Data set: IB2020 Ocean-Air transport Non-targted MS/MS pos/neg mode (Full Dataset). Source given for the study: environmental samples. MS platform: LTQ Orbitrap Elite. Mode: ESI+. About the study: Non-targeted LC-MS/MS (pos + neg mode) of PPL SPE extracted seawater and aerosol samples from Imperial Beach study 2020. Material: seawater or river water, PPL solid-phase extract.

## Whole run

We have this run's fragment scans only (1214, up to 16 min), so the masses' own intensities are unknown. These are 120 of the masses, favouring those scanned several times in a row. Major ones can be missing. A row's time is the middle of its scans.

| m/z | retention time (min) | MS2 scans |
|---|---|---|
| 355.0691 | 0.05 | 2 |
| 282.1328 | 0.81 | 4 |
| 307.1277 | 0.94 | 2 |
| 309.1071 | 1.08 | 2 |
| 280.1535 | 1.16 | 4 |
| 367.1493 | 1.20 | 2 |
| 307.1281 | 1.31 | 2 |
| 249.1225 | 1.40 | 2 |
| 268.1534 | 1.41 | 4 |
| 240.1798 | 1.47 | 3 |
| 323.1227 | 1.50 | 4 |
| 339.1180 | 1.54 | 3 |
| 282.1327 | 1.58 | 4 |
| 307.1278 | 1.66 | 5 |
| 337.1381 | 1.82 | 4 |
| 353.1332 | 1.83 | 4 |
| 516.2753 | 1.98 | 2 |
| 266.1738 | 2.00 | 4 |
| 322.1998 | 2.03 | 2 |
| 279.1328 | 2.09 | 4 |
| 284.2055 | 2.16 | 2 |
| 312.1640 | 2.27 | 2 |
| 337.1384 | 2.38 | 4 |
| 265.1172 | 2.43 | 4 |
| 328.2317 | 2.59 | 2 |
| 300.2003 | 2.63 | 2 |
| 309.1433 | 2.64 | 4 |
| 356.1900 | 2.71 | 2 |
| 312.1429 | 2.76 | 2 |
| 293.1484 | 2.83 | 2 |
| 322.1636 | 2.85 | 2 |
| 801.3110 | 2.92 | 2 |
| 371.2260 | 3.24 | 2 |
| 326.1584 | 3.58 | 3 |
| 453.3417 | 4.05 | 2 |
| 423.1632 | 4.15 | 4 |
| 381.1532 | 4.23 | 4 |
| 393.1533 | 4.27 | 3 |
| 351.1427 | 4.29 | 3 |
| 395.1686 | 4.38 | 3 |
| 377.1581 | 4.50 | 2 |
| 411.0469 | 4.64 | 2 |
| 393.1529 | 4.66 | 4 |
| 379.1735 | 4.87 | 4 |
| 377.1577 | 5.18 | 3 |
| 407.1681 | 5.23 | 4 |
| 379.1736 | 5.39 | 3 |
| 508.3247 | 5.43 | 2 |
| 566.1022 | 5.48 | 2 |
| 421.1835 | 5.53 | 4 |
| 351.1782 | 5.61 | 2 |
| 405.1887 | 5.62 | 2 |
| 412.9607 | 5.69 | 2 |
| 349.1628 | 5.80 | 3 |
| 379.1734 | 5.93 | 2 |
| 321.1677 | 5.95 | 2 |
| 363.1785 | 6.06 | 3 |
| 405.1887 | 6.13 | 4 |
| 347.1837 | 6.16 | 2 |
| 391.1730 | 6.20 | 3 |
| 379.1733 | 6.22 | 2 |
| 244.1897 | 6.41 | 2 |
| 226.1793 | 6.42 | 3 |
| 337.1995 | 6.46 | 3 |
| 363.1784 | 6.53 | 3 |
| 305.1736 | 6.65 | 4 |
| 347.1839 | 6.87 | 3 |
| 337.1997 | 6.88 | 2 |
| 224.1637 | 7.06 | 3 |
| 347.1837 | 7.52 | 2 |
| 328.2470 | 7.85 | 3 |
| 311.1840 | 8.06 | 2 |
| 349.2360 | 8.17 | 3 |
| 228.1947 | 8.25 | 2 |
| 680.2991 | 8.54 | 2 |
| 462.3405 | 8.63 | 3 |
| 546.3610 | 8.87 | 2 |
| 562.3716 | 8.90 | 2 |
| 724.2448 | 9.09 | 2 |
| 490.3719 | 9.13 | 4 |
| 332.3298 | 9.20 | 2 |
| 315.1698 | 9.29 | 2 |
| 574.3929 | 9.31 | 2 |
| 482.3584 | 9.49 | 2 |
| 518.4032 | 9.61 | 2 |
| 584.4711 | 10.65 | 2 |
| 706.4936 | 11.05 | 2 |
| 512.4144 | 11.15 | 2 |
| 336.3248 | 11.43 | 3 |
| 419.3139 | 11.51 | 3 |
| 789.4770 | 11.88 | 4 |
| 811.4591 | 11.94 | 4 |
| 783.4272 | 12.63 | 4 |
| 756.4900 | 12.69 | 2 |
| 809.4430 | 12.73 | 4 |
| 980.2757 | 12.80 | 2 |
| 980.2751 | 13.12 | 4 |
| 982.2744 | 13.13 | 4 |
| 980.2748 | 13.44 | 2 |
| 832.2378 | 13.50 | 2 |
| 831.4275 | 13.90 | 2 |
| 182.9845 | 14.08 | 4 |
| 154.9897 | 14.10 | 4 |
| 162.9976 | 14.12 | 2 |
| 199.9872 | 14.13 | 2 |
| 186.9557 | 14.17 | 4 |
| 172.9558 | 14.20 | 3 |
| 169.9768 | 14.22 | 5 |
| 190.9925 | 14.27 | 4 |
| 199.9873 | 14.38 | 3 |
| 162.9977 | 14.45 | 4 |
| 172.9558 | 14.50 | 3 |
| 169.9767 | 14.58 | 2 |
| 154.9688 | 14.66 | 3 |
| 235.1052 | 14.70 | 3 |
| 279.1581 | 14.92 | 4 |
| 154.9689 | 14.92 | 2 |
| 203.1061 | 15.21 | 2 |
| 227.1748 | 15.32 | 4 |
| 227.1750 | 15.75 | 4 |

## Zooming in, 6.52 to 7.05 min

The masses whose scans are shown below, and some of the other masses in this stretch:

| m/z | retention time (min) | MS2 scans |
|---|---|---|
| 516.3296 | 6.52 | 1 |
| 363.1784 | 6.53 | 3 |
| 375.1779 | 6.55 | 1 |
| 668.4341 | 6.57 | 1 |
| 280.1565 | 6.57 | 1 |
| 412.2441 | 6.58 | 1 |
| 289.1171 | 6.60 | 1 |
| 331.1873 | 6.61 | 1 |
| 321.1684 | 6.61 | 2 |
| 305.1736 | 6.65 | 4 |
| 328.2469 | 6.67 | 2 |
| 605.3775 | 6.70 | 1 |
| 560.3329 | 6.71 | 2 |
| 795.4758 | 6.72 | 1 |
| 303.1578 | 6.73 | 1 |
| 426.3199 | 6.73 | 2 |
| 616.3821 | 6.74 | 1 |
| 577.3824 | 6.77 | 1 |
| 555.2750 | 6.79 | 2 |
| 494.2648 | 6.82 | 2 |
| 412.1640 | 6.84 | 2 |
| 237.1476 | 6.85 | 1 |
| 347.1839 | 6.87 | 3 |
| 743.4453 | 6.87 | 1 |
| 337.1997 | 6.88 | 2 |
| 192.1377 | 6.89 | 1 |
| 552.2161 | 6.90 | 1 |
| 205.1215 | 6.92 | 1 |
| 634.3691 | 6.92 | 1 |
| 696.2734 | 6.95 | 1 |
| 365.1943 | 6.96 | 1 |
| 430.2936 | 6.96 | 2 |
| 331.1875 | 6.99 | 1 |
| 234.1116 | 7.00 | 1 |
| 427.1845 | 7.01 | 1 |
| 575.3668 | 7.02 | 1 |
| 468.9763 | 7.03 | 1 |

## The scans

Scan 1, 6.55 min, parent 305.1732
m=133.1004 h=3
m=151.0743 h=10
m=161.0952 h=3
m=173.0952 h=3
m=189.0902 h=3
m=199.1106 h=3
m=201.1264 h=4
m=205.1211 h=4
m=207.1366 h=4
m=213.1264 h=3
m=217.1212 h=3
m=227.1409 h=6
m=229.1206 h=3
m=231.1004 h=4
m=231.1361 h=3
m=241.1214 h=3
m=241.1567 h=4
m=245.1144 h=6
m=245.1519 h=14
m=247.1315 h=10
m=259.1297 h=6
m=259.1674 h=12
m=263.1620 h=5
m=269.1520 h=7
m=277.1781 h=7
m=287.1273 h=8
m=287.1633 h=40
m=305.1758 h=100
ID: Losses from the precursor: CO to 277.1781, 2 H2O to 269.1520, CH2O2 to 259.1674, C2H4O2 to 245.1519. Fragments with one fitting formula: 151.0743 C9H11O2+, 133.1004 C10H13+. Formula: undetermined. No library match.

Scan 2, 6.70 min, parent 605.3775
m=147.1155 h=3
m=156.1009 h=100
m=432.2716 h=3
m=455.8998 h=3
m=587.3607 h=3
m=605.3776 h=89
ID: Ion formula probably C33H53N2O8+. A better scan would help confirm this. Estimated probability 0.82.
Fragment ions:
156.1009 = C8H14NO2+
605.3776 = precursor
Ranked candidates for C33H52N2O8 [M+H]+:
CC(C)(C)OC(=O)N1CCCCC1CCOC(=O)C1C2C=CC(C2)C1C(=O)OCCC1CCCCN1C(=O)OC(C)(C)C, p=0.09
CC(OC(=O)C1C2C=CC(C2)C1C(=O)OC(C)C1CCCCN1C(=O)OC(C)(C)C)C1CCCCN1C(=O)OC(C)(C)C, p=0.05
something else, p=0.86

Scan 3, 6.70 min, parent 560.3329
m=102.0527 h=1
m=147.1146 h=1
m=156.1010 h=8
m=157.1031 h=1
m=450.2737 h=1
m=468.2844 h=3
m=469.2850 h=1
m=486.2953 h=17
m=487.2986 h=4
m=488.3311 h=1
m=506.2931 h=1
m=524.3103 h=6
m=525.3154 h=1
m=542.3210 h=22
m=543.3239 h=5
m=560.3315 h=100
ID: Losses from the precursor: H2O to 542.3210, 2 H2O to 524.3103. Fragments with one fitting formula: 156.1010 C8H14NO2+. Formula: undetermined. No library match.

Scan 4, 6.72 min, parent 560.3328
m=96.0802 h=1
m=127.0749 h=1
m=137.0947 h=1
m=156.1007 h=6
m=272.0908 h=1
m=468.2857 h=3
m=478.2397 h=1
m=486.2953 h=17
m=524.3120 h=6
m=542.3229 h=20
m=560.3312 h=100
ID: Fragments with one fitting formula: 156.1007 C8H14NO2+, 127.0749 C7H11O2+, 96.0802 C6H10N+. Formula: undetermined. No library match.

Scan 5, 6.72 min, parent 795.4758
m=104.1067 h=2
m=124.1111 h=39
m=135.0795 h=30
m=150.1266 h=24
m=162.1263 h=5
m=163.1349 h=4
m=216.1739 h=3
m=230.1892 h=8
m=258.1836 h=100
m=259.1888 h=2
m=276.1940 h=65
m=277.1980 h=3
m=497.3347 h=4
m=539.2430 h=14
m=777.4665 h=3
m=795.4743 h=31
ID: Fragments with one fitting formula: 150.1266 C10H16N+, 135.0795 C9H11O+, 124.1111 C8H14N+. Formula: undetermined. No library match.

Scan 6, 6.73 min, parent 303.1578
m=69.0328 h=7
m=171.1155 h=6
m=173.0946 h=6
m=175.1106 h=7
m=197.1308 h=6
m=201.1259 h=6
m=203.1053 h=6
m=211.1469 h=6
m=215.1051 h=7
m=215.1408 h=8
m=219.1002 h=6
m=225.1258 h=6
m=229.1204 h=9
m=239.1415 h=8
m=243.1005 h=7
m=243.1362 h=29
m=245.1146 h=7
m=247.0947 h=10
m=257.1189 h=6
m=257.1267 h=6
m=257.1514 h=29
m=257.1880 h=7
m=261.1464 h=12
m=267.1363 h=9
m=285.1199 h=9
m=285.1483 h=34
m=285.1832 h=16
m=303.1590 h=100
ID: Losses from the precursor: C2H2O to 261.1464, CH2O2 to 257.1514, C4H8 to 247.0947, C2H4O2 to 243.1362. Fragments with one fitting formula: 171.1155 C13H15+, 69.0328 C4H5O+. Formula: undetermined. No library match.

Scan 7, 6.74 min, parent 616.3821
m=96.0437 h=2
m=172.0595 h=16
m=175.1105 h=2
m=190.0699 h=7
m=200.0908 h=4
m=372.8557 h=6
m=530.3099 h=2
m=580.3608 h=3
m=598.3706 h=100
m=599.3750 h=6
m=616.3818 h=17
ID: Ion formula probably C35H54NO8+. Estimated probability 0.85.
Fragment ions:
172.0595 = C7H10NO4+
190.0699 = C7H12NO5+
200.0908 = C9H14NO4+
598.3706 = C35H52NO7+
616.3818 = precursor

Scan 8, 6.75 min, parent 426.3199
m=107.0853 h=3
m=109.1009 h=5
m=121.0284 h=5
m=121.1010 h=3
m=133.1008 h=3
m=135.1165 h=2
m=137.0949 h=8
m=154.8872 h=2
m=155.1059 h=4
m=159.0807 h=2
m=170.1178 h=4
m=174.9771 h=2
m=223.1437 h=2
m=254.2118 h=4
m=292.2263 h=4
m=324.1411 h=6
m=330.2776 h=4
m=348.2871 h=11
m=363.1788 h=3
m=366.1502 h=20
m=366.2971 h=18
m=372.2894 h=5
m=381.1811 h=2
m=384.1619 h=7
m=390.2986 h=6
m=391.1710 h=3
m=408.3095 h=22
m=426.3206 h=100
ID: The ion is C24H44NO5+.

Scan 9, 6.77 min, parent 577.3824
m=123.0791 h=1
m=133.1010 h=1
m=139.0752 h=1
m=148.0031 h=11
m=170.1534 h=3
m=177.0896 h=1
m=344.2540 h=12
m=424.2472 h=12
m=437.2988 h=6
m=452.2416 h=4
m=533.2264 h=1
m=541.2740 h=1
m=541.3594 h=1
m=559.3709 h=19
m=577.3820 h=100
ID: Losses from the precursor: H2O to 559.3709. Fragments with one fitting formula: 123.0791 C8H11O+. Formula: undetermined. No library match.

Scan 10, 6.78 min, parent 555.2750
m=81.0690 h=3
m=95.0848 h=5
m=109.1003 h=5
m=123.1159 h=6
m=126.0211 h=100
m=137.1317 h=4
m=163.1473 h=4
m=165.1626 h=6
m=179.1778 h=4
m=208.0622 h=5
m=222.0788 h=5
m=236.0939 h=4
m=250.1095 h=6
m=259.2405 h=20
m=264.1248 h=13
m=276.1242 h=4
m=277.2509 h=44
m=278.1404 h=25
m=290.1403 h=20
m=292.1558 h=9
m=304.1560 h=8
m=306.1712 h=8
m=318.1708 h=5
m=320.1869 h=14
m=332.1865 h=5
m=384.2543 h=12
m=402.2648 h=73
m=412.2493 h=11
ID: Ion C24H47N2O8S2+, likely [M+H]+ of C24H46N2O8S2; structure open. Estimated probability 0.75.
Fragment ions:
95.0848 = C7H11+
109.1003 = C8H13+
123.1159 = C9H15+
126.0211 = C2H8NO3S+
165.1626 = C12H21+
208.0622 = C7H14NO4S+
222.0788 = C8H16NO4S+
236.0939 = C9H18NO4S+
250.1095 = C10H20NO4S+
259.2405 = C19H31+
264.1248 = C11H22NO4S+
277.2509 = C19H33O+
278.1404 = C12H24NO4S+
290.1403 = C13H24NO4S+
292.1558 = C13H26NO4S+
304.1560 = C14H26NO4S+
306.1712 = C14H28NO4S+
318.1708 = C15H28NO4S+
320.1869 = C15H30NO4S+
332.1865 = C16H30NO4S+
384.2543 = C21H38NO3S+
402.2648 = C21H40NO4S+
412.2493 = C22H38NO4S+

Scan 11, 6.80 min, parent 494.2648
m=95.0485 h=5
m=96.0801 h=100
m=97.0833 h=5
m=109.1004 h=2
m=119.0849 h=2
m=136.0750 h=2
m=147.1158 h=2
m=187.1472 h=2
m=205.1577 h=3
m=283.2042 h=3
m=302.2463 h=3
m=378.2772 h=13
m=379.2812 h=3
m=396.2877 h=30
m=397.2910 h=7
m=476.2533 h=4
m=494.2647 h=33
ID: Losses from the precursor: H3PO4 to 396.2877. Candidate ion formulas, none certain: C26H41NO6P+, score 0.88. The first would be C26H40NO6P as [M+H]+. Assuming C26H41NO6P+: assigned ions: 396.2877 C26H38NO2+, 96.0801 C6H10N+, 95.0485 C6H7O+. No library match.

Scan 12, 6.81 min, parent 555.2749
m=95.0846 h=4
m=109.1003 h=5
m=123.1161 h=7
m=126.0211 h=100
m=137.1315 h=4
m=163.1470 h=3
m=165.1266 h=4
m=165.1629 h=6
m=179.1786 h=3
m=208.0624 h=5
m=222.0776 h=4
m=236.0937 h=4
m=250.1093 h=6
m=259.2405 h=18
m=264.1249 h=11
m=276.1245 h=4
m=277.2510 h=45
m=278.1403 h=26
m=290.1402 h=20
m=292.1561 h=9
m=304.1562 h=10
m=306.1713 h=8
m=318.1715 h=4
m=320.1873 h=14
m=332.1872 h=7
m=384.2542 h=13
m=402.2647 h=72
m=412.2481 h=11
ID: Ion C24H47N2O8S2+, likely [M+H]+ of C24H46N2O8S2; structure open. Estimated probability 0.75.
Fragment ions:
109.1003 = C8H13+
123.1161 = C9H15+
126.0211 = C2H8NO3S+
165.1629 = C12H21+
208.0624 = C7H14NO4S+
236.0937 = C9H18NO4S+
250.1093 = C10H20NO4S+
259.2405 = C19H31+
264.1249 = C11H22NO4S+
276.1245 = C12H22NO4S+
277.2510 = C19H33O+
278.1403 = C12H24NO4S+
290.1402 = C13H24NO4S+
292.1561 = C13H26NO4S+
304.1562 = C14H26NO4S+
306.1713 = C14H28NO4S+
318.1715 = C15H28NO4S+
320.1873 = C15H30NO4S+
332.1872 = C16H30NO4S+
384.2542 = C21H38NO3S+
402.2647 = C21H40NO4S+
412.2481 = C22H38NO4S+

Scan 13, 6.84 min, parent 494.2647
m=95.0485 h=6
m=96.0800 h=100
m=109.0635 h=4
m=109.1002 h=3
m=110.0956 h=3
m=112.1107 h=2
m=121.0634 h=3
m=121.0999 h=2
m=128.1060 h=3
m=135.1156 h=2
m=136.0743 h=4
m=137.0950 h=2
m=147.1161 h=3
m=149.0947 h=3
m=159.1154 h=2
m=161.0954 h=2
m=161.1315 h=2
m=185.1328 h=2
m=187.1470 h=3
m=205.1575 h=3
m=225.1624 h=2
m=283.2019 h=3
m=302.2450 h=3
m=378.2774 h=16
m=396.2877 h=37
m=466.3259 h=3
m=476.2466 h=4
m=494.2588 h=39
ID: Losses from the precursor: H3PO4 to 396.2877. Fragments with one fitting formula: 96.0800 C6H10N+, 95.0485 C6H7O+. Formula: undetermined. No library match.

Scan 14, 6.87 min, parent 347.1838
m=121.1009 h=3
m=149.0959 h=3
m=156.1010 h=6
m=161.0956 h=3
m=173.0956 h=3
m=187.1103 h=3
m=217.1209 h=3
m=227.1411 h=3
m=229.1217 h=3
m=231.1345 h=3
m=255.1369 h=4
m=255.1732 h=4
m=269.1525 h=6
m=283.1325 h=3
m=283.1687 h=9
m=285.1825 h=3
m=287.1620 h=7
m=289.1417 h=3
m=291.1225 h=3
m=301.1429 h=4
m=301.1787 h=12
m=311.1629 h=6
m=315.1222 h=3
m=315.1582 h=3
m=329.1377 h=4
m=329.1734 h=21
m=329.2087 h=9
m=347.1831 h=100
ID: Ion C20H27O5+, likely [M+H]+ of C20H26O5; structure open. Estimated probability 0.71.
Fragment ions:
121.1009 = C9H13+
149.0959 = C10H13O+
161.0956 = C11H13O+
173.0956 = C12H13O+
187.1103 = C13H15O+
217.1209 = C14H17O2+
227.1411 = C16H19O+
229.1217 = C15H17O2+
255.1369 = C17H19O2+
255.1732 = C18H23O+
269.1525 = C18H21O2+
285.1825 = C19H25O2+
287.1620 = C18H23O3+
289.1417 = C17H21O4+
301.1787 = C19H25O3+
311.1629 = C20H23O3+
329.1734 = C20H25O4+
347.1831 = precursor

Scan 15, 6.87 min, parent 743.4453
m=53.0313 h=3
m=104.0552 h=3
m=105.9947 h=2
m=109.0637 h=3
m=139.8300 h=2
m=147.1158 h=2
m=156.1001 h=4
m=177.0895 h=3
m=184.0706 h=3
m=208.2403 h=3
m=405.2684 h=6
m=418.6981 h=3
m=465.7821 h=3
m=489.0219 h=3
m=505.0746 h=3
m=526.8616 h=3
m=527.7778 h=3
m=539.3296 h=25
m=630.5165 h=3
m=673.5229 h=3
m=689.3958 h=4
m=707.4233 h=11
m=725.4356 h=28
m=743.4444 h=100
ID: Losses from the precursor: 2 H2O to 707.4233. Fragments with one fitting formula: 147.1158 C11H15+, 109.0637 C7H9O+. Formula: undetermined. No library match.

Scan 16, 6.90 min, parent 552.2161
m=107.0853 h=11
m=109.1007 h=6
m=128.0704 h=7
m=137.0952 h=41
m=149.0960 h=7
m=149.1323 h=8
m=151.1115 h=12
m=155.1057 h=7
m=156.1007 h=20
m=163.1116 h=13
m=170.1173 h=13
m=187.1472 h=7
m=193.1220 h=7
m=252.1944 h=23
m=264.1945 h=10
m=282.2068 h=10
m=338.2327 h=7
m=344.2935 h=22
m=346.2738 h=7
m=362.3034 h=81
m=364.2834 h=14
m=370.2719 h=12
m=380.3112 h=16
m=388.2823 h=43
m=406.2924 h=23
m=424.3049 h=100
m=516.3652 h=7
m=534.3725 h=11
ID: Fragments with one fitting formula: 156.1007 C8H14NO2+, 155.1057 C9H15O2+, 137.0952 C9H13O+, 109.1007 C8H13+, 107.0853 C8H11+. Formula: undetermined. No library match.

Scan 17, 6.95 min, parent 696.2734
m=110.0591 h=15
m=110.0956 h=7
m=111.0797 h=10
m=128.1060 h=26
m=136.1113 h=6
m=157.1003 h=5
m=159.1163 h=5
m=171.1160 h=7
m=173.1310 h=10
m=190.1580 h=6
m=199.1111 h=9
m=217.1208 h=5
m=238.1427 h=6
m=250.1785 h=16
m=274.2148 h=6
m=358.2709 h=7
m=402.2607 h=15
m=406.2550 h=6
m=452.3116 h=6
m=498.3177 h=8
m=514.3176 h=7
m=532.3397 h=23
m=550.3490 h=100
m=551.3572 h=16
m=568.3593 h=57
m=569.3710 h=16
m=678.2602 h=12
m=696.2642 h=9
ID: Losses from the precursor: H2O to 678.2602. Fragments with one fitting formula: 173.1310 C13H17+, 171.1160 C13H15+, 157.1003 C12H13+, 136.1113 C9H14N+, 128.1060 C7H14NO+, 111.0797 C7H11O+, 110.0956 C7H12N+, 110.0591 C6H8NO+. Formula: undetermined. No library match.

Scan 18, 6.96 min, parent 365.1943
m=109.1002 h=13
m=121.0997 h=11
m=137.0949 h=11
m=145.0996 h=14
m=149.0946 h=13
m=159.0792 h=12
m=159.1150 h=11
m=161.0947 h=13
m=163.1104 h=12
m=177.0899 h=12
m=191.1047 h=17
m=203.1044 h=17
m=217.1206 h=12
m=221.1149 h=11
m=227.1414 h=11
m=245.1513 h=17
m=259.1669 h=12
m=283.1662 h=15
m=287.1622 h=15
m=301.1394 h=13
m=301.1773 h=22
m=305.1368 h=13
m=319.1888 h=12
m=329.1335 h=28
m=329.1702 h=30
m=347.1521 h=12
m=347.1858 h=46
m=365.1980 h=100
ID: Losses from the precursor: CH2O2 to 319.1888, CH2O2 + H2O to 301.1773. Fragments with one fitting formula: 163.1104 C11H15O+, 149.0946 C10H13O+, 137.0949 C9H13O+, 109.1002 C8H13+. Formula: undetermined. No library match.

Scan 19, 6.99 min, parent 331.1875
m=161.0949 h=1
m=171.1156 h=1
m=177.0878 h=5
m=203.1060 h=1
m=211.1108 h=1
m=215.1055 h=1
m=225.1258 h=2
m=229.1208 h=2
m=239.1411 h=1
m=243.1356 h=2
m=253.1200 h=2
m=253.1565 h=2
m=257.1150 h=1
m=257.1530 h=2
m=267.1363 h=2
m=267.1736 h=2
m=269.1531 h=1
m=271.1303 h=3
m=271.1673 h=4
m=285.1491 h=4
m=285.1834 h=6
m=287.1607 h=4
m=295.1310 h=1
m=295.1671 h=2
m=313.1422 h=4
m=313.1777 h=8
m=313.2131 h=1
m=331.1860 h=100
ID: Fragments with one fitting formula: 171.1156 C13H15+. Formula: undetermined. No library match.

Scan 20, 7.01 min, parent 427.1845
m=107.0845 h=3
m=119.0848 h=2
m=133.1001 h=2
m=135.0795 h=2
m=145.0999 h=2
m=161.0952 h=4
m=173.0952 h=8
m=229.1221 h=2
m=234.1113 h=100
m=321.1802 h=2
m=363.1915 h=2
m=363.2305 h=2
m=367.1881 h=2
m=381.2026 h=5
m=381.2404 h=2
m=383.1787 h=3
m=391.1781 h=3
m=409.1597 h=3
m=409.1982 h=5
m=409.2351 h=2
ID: Ion formula probably C23H27N2O6+. Estimated probability 0.83.
Fragment ions:
173.0952 = C12H13O+
234.1113 = C13H16NO3+

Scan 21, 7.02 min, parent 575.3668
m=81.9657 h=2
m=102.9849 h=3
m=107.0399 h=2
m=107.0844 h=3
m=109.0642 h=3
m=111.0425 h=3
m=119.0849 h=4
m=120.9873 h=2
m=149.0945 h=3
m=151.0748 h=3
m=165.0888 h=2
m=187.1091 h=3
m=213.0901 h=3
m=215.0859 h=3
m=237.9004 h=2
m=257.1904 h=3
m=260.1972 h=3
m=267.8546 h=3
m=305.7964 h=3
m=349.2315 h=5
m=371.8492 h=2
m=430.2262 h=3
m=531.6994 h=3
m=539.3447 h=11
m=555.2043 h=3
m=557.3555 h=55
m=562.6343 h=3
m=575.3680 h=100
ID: Ion formula probably C32H51N2O7+. A better scan would help confirm this. Estimated probability 0.80.
Fragment ions:
107.0844 = C8H11+
109.0642 = C7H9O+
111.0425 = C6H7O2+
119.0849 = C9H11+
149.0945 = C10H13O+
151.0748 = C9H11O2+
213.0901 = C14H13O2+
215.0859 = C5H15N2O7+
349.2315 = C16H33N2O6+
539.3447 = C32H47N2O5+
557.3555 = C32H49N2O6+
575.3680 = precursor

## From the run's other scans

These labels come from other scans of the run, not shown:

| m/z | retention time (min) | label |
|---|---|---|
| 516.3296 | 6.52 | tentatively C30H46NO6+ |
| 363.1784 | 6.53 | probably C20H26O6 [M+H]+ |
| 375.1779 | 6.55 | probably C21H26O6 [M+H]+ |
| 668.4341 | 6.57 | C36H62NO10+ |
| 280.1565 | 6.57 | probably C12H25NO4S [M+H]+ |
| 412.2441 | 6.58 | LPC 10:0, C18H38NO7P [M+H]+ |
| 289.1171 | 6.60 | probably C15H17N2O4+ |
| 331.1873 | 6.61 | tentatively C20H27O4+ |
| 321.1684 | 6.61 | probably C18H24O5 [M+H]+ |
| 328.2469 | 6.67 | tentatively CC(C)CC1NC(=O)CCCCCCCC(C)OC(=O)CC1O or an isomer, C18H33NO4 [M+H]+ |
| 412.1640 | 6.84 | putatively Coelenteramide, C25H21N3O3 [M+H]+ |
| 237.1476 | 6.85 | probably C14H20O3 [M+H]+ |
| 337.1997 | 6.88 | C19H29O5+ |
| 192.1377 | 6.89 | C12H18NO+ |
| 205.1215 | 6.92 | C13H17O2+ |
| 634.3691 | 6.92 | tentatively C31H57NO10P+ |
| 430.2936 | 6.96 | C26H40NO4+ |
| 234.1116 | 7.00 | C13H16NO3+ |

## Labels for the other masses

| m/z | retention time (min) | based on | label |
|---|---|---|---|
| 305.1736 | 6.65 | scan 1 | unknown |
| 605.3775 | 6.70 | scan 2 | tentatively C33H53N2O8+ |
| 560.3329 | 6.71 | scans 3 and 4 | unknown |
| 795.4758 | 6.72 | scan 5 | unknown |
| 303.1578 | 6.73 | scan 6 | unknown |
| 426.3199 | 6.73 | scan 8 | probably C24H44NO5+ |
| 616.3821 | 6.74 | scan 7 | tentatively C35H54NO8+ |
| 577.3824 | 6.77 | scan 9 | unknown |
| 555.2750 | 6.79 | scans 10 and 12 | probably C24H46N2O8S2 [M+H]+ |
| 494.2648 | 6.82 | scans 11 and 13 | unknown |
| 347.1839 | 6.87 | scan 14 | probably C20H26O5 [M+H]+ |
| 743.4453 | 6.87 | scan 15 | unknown |
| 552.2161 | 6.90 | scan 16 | unknown |
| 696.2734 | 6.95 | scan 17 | unknown |
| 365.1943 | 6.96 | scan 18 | unknown |
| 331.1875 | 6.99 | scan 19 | unknown |
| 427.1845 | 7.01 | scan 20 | tentatively C23H27N2O6+ |
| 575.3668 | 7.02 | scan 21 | tentatively C32H51N2O7+ |
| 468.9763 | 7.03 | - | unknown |